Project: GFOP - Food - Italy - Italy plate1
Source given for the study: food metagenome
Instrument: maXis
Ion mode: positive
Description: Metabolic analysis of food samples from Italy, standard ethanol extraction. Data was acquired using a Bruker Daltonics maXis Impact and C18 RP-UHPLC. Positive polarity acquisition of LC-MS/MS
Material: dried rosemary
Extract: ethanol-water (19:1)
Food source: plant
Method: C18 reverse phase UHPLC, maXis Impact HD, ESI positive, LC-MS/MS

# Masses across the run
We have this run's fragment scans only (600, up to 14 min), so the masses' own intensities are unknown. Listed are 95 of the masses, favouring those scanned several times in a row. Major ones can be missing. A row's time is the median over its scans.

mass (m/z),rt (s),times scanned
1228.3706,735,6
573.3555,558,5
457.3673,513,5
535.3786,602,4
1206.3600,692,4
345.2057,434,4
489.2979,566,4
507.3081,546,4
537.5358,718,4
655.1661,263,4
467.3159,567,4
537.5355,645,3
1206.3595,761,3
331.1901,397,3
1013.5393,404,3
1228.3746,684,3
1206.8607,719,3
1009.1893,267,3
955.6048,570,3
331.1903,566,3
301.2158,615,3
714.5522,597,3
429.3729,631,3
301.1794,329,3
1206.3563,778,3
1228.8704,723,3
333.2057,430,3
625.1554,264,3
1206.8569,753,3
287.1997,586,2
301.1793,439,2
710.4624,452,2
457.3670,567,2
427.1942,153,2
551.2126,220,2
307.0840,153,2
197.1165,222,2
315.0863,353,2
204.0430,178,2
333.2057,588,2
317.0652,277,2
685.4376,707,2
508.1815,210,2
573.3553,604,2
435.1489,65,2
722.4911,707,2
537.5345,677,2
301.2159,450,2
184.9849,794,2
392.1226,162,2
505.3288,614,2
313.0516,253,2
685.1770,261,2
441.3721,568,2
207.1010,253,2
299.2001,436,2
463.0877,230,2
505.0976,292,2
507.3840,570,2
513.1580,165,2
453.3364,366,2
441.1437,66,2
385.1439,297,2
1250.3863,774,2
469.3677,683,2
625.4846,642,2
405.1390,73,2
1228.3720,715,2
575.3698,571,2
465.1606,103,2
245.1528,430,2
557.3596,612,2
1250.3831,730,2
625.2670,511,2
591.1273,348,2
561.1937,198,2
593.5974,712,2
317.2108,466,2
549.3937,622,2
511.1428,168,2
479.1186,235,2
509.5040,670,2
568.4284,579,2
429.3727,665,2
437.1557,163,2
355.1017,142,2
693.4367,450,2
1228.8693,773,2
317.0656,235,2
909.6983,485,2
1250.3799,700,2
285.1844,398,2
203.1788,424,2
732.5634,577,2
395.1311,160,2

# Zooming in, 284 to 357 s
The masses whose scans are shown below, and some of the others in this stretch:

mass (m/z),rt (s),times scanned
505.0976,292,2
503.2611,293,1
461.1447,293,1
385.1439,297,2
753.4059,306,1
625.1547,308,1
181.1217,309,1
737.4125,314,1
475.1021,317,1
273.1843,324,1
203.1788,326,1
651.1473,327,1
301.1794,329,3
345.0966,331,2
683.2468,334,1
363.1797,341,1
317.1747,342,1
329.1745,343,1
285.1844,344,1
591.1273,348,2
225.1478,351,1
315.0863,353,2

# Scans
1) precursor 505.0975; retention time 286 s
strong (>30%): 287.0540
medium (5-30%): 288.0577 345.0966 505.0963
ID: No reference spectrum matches. Ranked ion formulas (unconfirmed): C21H22NaO13+ 0.21.

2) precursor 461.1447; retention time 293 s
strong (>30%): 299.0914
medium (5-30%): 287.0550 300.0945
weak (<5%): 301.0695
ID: C23H25O10+; most likely C23H24O10 as [M+H]+. No structure assigned. Estimated probability 0.93.
Peak formulas, by exact mass: m/z 287.0550 C15H11O6+; m/z 299.0914 C17H15O5+; m/z 301.0695 C16H13O6+
Chance of each structure for C23H24O10 [M+H]+: 6,4'-Dimethoxyisoflavone-7-glucoside, COc1ccc(-c2coc3cc(OC4OC(CO)C(O)C(O)C4O)c(OC)cc3c2=O)cc1 0.10; something else 0.90

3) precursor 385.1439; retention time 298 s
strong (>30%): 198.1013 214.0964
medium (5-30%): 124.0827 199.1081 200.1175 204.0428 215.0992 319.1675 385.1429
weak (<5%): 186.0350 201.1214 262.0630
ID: C18H21N6O2S+; most likely C18H20N6O2S as [M+H]+. No structure assigned. Estimated probability 0.97.
Peak formulas, by exact mass: m/z 200.1175 C12H14N3+; m/z 214.0964 C12H12N3O+; m/z 262.0630 C12H12N3O2S+; m/z 385.1429 C18H21N6O2S+ (precursor)
Chance of each structure for C18H20N6O2S [M+H]+: Cc1cc(C)nc(Nc2ccc(S(=O)(=O)Nc3nc(C)cc(C)n3)cc2)n1 (in silico) 0.23; something else 0.77

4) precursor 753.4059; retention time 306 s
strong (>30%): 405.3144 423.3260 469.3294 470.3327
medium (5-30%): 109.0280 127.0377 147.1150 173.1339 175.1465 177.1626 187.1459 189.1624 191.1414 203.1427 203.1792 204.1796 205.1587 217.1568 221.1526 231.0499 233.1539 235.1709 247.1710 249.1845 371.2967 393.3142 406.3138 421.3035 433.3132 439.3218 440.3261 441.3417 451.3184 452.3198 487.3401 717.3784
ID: Tentative composition C39H61O14+. Estimated probability 0.60.
Peak formulas, by exact mass: m/z 109.0280 C6H5O2+; m/z 127.0377 C6H7O3+; m/z 175.1465 C13H19+; m/z 177.1626 C13H21+; m/z 189.1624 C14H21+; m/z 191.1414 C13H19O+; m/z 203.1427 C14H19O+; m/z 203.1792 C15H23+; m/z 205.1587 C14H21O+; m/z 217.1568 C15H21O+; m/z 221.1526 C14H21O2+; m/z 231.0499 C9H11O7+; m/z 233.1539 C15H21O2+; m/z 249.1845 C16H25O2+; m/z 393.3142 C28H41O+; m/z 405.3144 C29H41O+; m/z 423.3260 C29H43O2+; m/z 433.3132 C23H45O7+; m/z 451.3184 C30H43O3+; m/z 469.3294 C30H45O4+; m/z 487.3401 C30H47O5+; m/z 717.3784 C39H57O12+

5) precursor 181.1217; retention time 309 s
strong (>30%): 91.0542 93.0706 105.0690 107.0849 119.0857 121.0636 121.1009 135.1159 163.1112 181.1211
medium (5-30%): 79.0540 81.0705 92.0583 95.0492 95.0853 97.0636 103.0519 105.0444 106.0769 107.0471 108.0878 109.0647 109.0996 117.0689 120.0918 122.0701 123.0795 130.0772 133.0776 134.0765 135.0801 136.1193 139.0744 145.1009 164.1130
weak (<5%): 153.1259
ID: Likely Dihydroactinidiolide, CC1(C)CCCC2(C)OC(=O)C=C12 (C11H16O2, [M+H]+). Estimated probability 0.80.
Peak formulas, by exact mass: m/z 79.0540 C6H7+; m/z 81.0705 C6H9+; m/z 91.0542 C7H7+; m/z 95.0492 C6H7O+; m/z 95.0853 C7H11+; m/z 97.0636 C6H9O+; m/z 105.0690 C8H9+; m/z 107.0849 C8H11+; m/z 109.0647 C7H9O+; m/z 117.0689 C9H9+; m/z 119.0857 C9H11+; m/z 121.0636 C8H9O+; m/z 121.1009 C9H13+; m/z 123.0795 C8H11O+; m/z 130.0772 C10H10+•; m/z 135.0801 C9H11O+; m/z 135.1159 C10H15+; m/z 139.0744 C8H11O2+; m/z 145.1009 C11H13+; m/z 153.1259 C10H17O+; m/z 163.1112 C11H15O+; m/z 181.1211 C11H17O2+ (precursor)
Chance of each structure for C11H16O2 [M+H]+: Dihydroactinidiolide, CC1(C)CCCC2(C)OC(=O)C=C12 0.80; something else 0.20

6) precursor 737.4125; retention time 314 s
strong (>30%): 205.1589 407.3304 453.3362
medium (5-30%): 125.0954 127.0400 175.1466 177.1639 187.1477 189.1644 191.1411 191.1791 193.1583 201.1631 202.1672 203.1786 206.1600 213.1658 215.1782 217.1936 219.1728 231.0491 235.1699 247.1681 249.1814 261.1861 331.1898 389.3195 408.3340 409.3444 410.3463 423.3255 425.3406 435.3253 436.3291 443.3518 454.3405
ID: C39H61O13+; most likely C39H60O13 as [M+H]+. No structure assigned. Estimated probability 0.95.
Peak formulas, by exact mass: m/z 125.0954 C8H13O+; m/z 175.1466 C13H19+; m/z 177.1639 C13H21+; m/z 187.1477 C14H19+; m/z 191.1791 C14H23+; m/z 193.1583 C13H21O+; m/z 201.1631 C15H21+; m/z 203.1786 C15H23+; m/z 205.1589 C14H21O+; m/z 215.1782 C16H23+; m/z 217.1936 C16H25+; m/z 219.1728 C15H23O+; m/z 231.0491 C9H11O7+; m/z 247.1681 C16H23O2+; m/z 331.1898 C20H27O4+; m/z 389.3195 C29H41+; m/z 407.3304 C29H43O+; m/z 409.3444 C29H45O+; m/z 423.3255 C29H43O2+; m/z 425.3406 C29H45O2+; m/z 435.3253 C30H43O2+; m/z 443.3518 C29H47O3+; m/z 453.3362 C30H45O3+

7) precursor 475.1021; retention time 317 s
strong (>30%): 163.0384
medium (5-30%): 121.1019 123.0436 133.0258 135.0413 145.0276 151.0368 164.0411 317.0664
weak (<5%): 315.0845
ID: C26H19O9+; most likely C26H18O9 as [M+H]+. No structure assigned. Estimated probability 0.71.
Peak formulas, by exact mass: m/z 123.0436 C7H7O2+; m/z 145.0276 C9H5O2+; m/z 163.0384 C9H7O3+

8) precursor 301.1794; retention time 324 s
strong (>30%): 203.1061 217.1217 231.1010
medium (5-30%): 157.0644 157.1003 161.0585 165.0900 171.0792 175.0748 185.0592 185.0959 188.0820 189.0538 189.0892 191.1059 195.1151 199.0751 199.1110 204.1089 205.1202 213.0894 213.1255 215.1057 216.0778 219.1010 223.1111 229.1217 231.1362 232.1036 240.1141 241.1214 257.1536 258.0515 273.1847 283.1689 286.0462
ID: The ion is C19H25O3+. Estimated probability 1.00.
Peak formulas, by exact mass: m/z 157.0644 C11H9O+; m/z 157.1003 C12H13+; m/z 161.0585 C10H9O2+; m/z 165.0900 C10H13O2+; m/z 171.0792 C12H11O+; m/z 175.0748 C11H11O2+; m/z 185.0592 C12H9O2+; m/z 185.0959 C13H13O+; m/z 188.0820 C12H12O2+•; m/z 189.0538 C11H9O3+; m/z 189.0892 C12H13O2+; m/z 191.1059 C12H15O2+; m/z 195.1151 C15H15+; m/z 199.0751 C13H11O2+; m/z 199.1110 C14H15O+; m/z 203.1061 C13H15O2+; m/z 213.0894 C14H13O2+; m/z 213.1255 C15H17O+; m/z 215.1057 C14H15O2+; m/z 216.0778 C13H12O3+•; m/z 217.1217 C14H17O2+; m/z 219.1010 C13H15O3+; m/z 223.1111 C16H15O+; m/z 229.1217 C15H17O2+; m/z 231.1010 C14H15O3+; m/z 231.1362 C15H19O2+; m/z 241.1214 C16H17O2+; m/z 257.1536 C17H21O2+; m/z 273.1847 C18H25O2+; m/z 283.1689 C19H23O2+

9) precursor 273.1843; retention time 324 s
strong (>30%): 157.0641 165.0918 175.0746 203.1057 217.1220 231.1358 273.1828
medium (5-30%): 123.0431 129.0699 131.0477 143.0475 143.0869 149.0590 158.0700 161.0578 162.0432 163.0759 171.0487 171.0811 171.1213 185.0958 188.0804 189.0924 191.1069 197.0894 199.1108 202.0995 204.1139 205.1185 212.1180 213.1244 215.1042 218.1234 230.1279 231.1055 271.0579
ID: The ion is C18H25O2+. Estimated probability 0.96.
Peak formulas, by exact mass: m/z 123.0431 C7H7O2+; m/z 129.0699 C10H9+; m/z 131.0477 C9H7O+; m/z 149.0590 C9H9O2+; m/z 157.0641 C11H9O+; m/z 175.0746 C11H11O2+; m/z 185.0958 C13H13O+; m/z 191.1069 C12H15O2+; m/z 199.1108 C14H15O+; m/z 203.1057 C13H15O2+; m/z 204.1139 C13H16O2+•; m/z 217.1220 C14H17O2+; m/z 230.1279 C15H18O2+•; m/z 231.1358 C15H19O2+; m/z 273.1828 C18H25O2+ (precursor)

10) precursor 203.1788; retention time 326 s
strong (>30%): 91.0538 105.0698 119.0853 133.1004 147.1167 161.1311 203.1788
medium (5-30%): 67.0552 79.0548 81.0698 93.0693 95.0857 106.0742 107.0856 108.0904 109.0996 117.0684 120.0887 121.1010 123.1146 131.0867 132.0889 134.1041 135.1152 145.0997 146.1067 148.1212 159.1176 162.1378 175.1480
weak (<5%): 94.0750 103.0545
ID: The ion is C15H23+. Estimated probability 1.00.
Peak formulas, by exact mass: m/z 79.0548 C6H7+; m/z 81.0698 C6H9+; m/z 91.0538 C7H7+; m/z 93.0693 C7H9+; m/z 95.0857 C7H11+; m/z 103.0545 C8H7+; m/z 105.0698 C8H9+; m/z 107.0856 C8H11+; m/z 117.0684 C9H9+; m/z 119.0853 C9H11+; m/z 121.1010 C9H13+; m/z 133.1004 C10H13+; m/z 145.0997 C11H13+; m/z 147.1167 C11H15+; m/z 161.1311 C12H17+; m/z 175.1480 C13H19+; m/z 203.1788 C15H23+ (precursor)

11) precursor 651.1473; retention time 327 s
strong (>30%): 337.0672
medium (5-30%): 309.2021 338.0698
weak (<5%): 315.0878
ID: Tentative composition C34H28NaO12+. Estimated probability 0.83.
Peak formulas, by exact mass: m/z 337.0672 C17H14NaO6+

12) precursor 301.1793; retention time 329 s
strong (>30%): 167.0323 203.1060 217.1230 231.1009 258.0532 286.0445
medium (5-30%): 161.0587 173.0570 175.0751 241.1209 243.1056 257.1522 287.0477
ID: C19H25O3+; most likely C19H24O3 as [M+H]+. No structure assigned.

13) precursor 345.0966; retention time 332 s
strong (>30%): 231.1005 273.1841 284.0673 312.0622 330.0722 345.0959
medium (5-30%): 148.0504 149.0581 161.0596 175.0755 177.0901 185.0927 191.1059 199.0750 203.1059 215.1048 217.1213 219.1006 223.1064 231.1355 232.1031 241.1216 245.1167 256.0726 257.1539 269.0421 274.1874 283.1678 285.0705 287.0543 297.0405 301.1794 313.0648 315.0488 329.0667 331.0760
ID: Tentative composition C18H17O7+. A better scan would help confirm this. Estimated probability 0.64.
Peak formulas, by exact mass: m/z 149.0581 C9H9O2+; m/z 161.0596 C10H9O2+; m/z 175.0755 C11H11O2+; m/z 177.0901 C11H13O2+; m/z 199.0750 C13H11O2+; m/z 215.1048 C14H15O2+; m/z 231.1005 C14H15O3+; m/z 245.1167 C15H17O3+; m/z 269.0421 C15H9O5+; m/z 284.0673 C16H12O5+•; m/z 287.0543 C15H11O6+; m/z 312.0622 C17H12O6+•; m/z 315.0488 C16H11O7+; m/z 330.0722 C17H14O7+•; m/z 345.0959 C18H17O7+ (precursor)
Chance of each structure for C18H16O7 [M+H]+: Xanthomicrol, COc1c(OC)c(O)c2c(=O)cc(-c3ccc(O)cc3)oc2c1OC 0.33; something else 0.67

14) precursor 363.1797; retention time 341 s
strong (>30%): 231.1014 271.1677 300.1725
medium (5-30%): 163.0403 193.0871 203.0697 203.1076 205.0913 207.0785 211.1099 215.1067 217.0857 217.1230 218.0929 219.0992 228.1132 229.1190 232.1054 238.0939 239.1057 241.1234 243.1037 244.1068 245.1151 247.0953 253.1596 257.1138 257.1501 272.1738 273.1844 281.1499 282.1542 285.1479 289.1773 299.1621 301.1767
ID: C20H27O6+; most likely C20H26O6 as [M+H]+. No structure assigned. Estimated probability 0.97.
Peak formulas, by exact mass: m/z 203.0697 C12H11O3+; m/z 211.1099 C15H15O+; m/z 215.1067 C14H15O2+; m/z 217.0857 C13H13O3+; m/z 218.0929 C13H14O3+•; m/z 228.1132 C15H16O2+•; m/z 231.1014 C14H15O3+; m/z 245.1151 C15H17O3+; m/z 247.0953 C14H15O4+; m/z 271.1677 C18H23O2+; m/z 273.1844 C18H25O2+; m/z 285.1479 C18H21O3+; m/z 289.1773 C18H25O3+; m/z 299.1621 C19H23O3+
Chance of each structure for C20H26O6 [M+H]+: CC(C)c1cc2c(c(O)c1O)C1(C(=O)O)CCCC(C)(C)C1C(=O)C2O 0.13; CC(C)c1cc(O)c2c(c1O)C(O)C(=O)C1C(C)(C)CCCC21C(=O)O 0.07; CC(C)c1cc2c(c(O)c1O)C1(C(=O)O)CCCC(C)(C)C1C1OOC21 0.03; something else 0.77

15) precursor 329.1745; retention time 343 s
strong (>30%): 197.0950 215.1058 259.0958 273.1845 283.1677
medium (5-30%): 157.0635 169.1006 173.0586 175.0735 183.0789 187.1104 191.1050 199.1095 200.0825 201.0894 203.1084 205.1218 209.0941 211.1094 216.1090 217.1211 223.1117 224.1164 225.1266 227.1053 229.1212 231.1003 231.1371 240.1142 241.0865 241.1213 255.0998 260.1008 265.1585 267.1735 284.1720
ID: The ion is C20H25O4+. Estimated probability 1.00.
Peak formulas, by exact mass: m/z 157.0635 C11H9O+; m/z 169.1006 C13H13+; m/z 173.0586 C11H9O2+; m/z 183.0789 C13H11O+; m/z 187.1104 C13H15O+; m/z 191.1050 C12H15O2+; m/z 197.0950 C14H13O+; m/z 200.0825 C13H12O2+•; m/z 201.0894 C13H13O2+; m/z 205.1218 C13H17O2+; m/z 209.0941 C15H13O+; m/z 215.1058 C14H15O2+; m/z 217.1211 C14H17O2+; m/z 223.1117 C16H15O+; m/z 225.1266 C16H17O+; m/z 227.1053 C15H15O2+; m/z 229.1212 C15H17O2+; m/z 231.1003 C14H15O3+; m/z 231.1371 C15H19O2+; m/z 241.1213 C16H17O2+; m/z 255.0998 C16H15O3+; m/z 259.0958 C15H15O4+; m/z 265.1585 C19H21O+; m/z 267.1735 C19H23O+; m/z 273.1845 C18H25O2+; m/z 283.1677 C19H23O2+

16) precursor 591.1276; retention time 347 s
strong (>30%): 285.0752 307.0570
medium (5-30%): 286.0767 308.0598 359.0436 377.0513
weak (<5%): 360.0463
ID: The ion is C32H24NaO10+. Estimated probability 0.99.
Peak formulas, by exact mass: m/z 285.0752 C16H13O5+; m/z 307.0570 C16H12NaO5+

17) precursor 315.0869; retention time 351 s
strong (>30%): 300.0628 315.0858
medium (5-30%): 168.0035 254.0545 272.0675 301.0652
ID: The ion is C17H15O6+. A better scan would help confirm this. Estimated probability 0.92.
Peak formulas, by exact mass: m/z 300.0628 C16H12O6+•; m/z 315.0858 C17H15O6+ (precursor)

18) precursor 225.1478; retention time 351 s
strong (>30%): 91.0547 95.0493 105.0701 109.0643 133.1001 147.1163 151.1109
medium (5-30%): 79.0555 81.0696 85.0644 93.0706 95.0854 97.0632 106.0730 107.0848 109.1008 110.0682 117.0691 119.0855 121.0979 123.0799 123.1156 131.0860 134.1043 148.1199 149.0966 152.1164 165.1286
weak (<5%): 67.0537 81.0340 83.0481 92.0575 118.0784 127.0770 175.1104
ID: C13H21O3+; most likely C13H20O3 as [M+H]+. No structure assigned. Estimated probability 0.92.
Peak formulas, by exact mass: m/z 67.0537 C5H7+; m/z 81.0340 C5H5O+; m/z 81.0696 C6H9+; m/z 83.0481 C5H7O+; m/z 85.0644 C5H9O+; m/z 91.0547 C7H7+; m/z 95.0493 C6H7O+; m/z 95.0854 C7H11+; m/z 105.0701 C8H9+; m/z 107.0848 C8H11+; m/z 109.0643 C7H9O+; m/z 109.1008 C8H13+; m/z 117.0691 C9H9+; m/z 119.0855 C9H11+; m/z 123.0799 C8H11O+; m/z 123.1156 C9H15+; m/z 133.1001 C10H13+; m/z 147.1163 C11H15+; m/z 151.1109 C10H15O+; m/z 175.1104 C12H15O+
Chance of each structure for C13H20O3 [M+H]+: Methyl jasmonate, CCC=CCC1C(=O)CCC1CC(=O)OC 0.42; something else 0.58

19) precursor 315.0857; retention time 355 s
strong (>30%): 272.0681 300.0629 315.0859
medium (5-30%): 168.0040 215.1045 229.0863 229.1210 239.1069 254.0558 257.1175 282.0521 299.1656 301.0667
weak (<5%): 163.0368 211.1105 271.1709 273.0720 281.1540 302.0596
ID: C17H15O6+; most likely C17H14O6 as [M+H]+. No structure assigned. Estimated probability 0.79.
Peak formulas, by exact mass: m/z 229.0863 C14H13O3+; m/z 254.0558 C15H10O4+•; m/z 272.0681 C15H12O5+•; m/z 282.0521 C16H10O5+•; m/z 300.0629 C16H12O6+•; m/z 315.0859 C17H15O6+ (precursor)

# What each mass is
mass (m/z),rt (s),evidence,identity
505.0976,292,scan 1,no label
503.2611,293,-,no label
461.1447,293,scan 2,probably C23H24O10 [M+H]+
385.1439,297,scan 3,probably C18H20N6O2S [M+H]+
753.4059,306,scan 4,tentatively C39H61O14+
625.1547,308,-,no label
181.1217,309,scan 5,"likely Dihydroactinidiolide, C11H16O2 [M+H]+"
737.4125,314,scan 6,probably C39H60O13 [M+H]+
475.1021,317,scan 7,probably C26H18O9 [M+H]+
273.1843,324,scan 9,C18H25O2+
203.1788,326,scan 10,C15H23+
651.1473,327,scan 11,tentatively C34H28NaO12+
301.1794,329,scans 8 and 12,probably C19H24O3 [M+H]+
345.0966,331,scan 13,tentatively C18H17O7+
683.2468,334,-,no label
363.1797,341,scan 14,probably C20H26O6 [M+H]+
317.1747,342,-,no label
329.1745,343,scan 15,C20H25O4+
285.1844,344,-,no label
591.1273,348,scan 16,C32H24NaO10+
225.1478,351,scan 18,probably C13H20O3 [M+H]+
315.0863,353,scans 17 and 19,probably C17H14O6 [M+H]+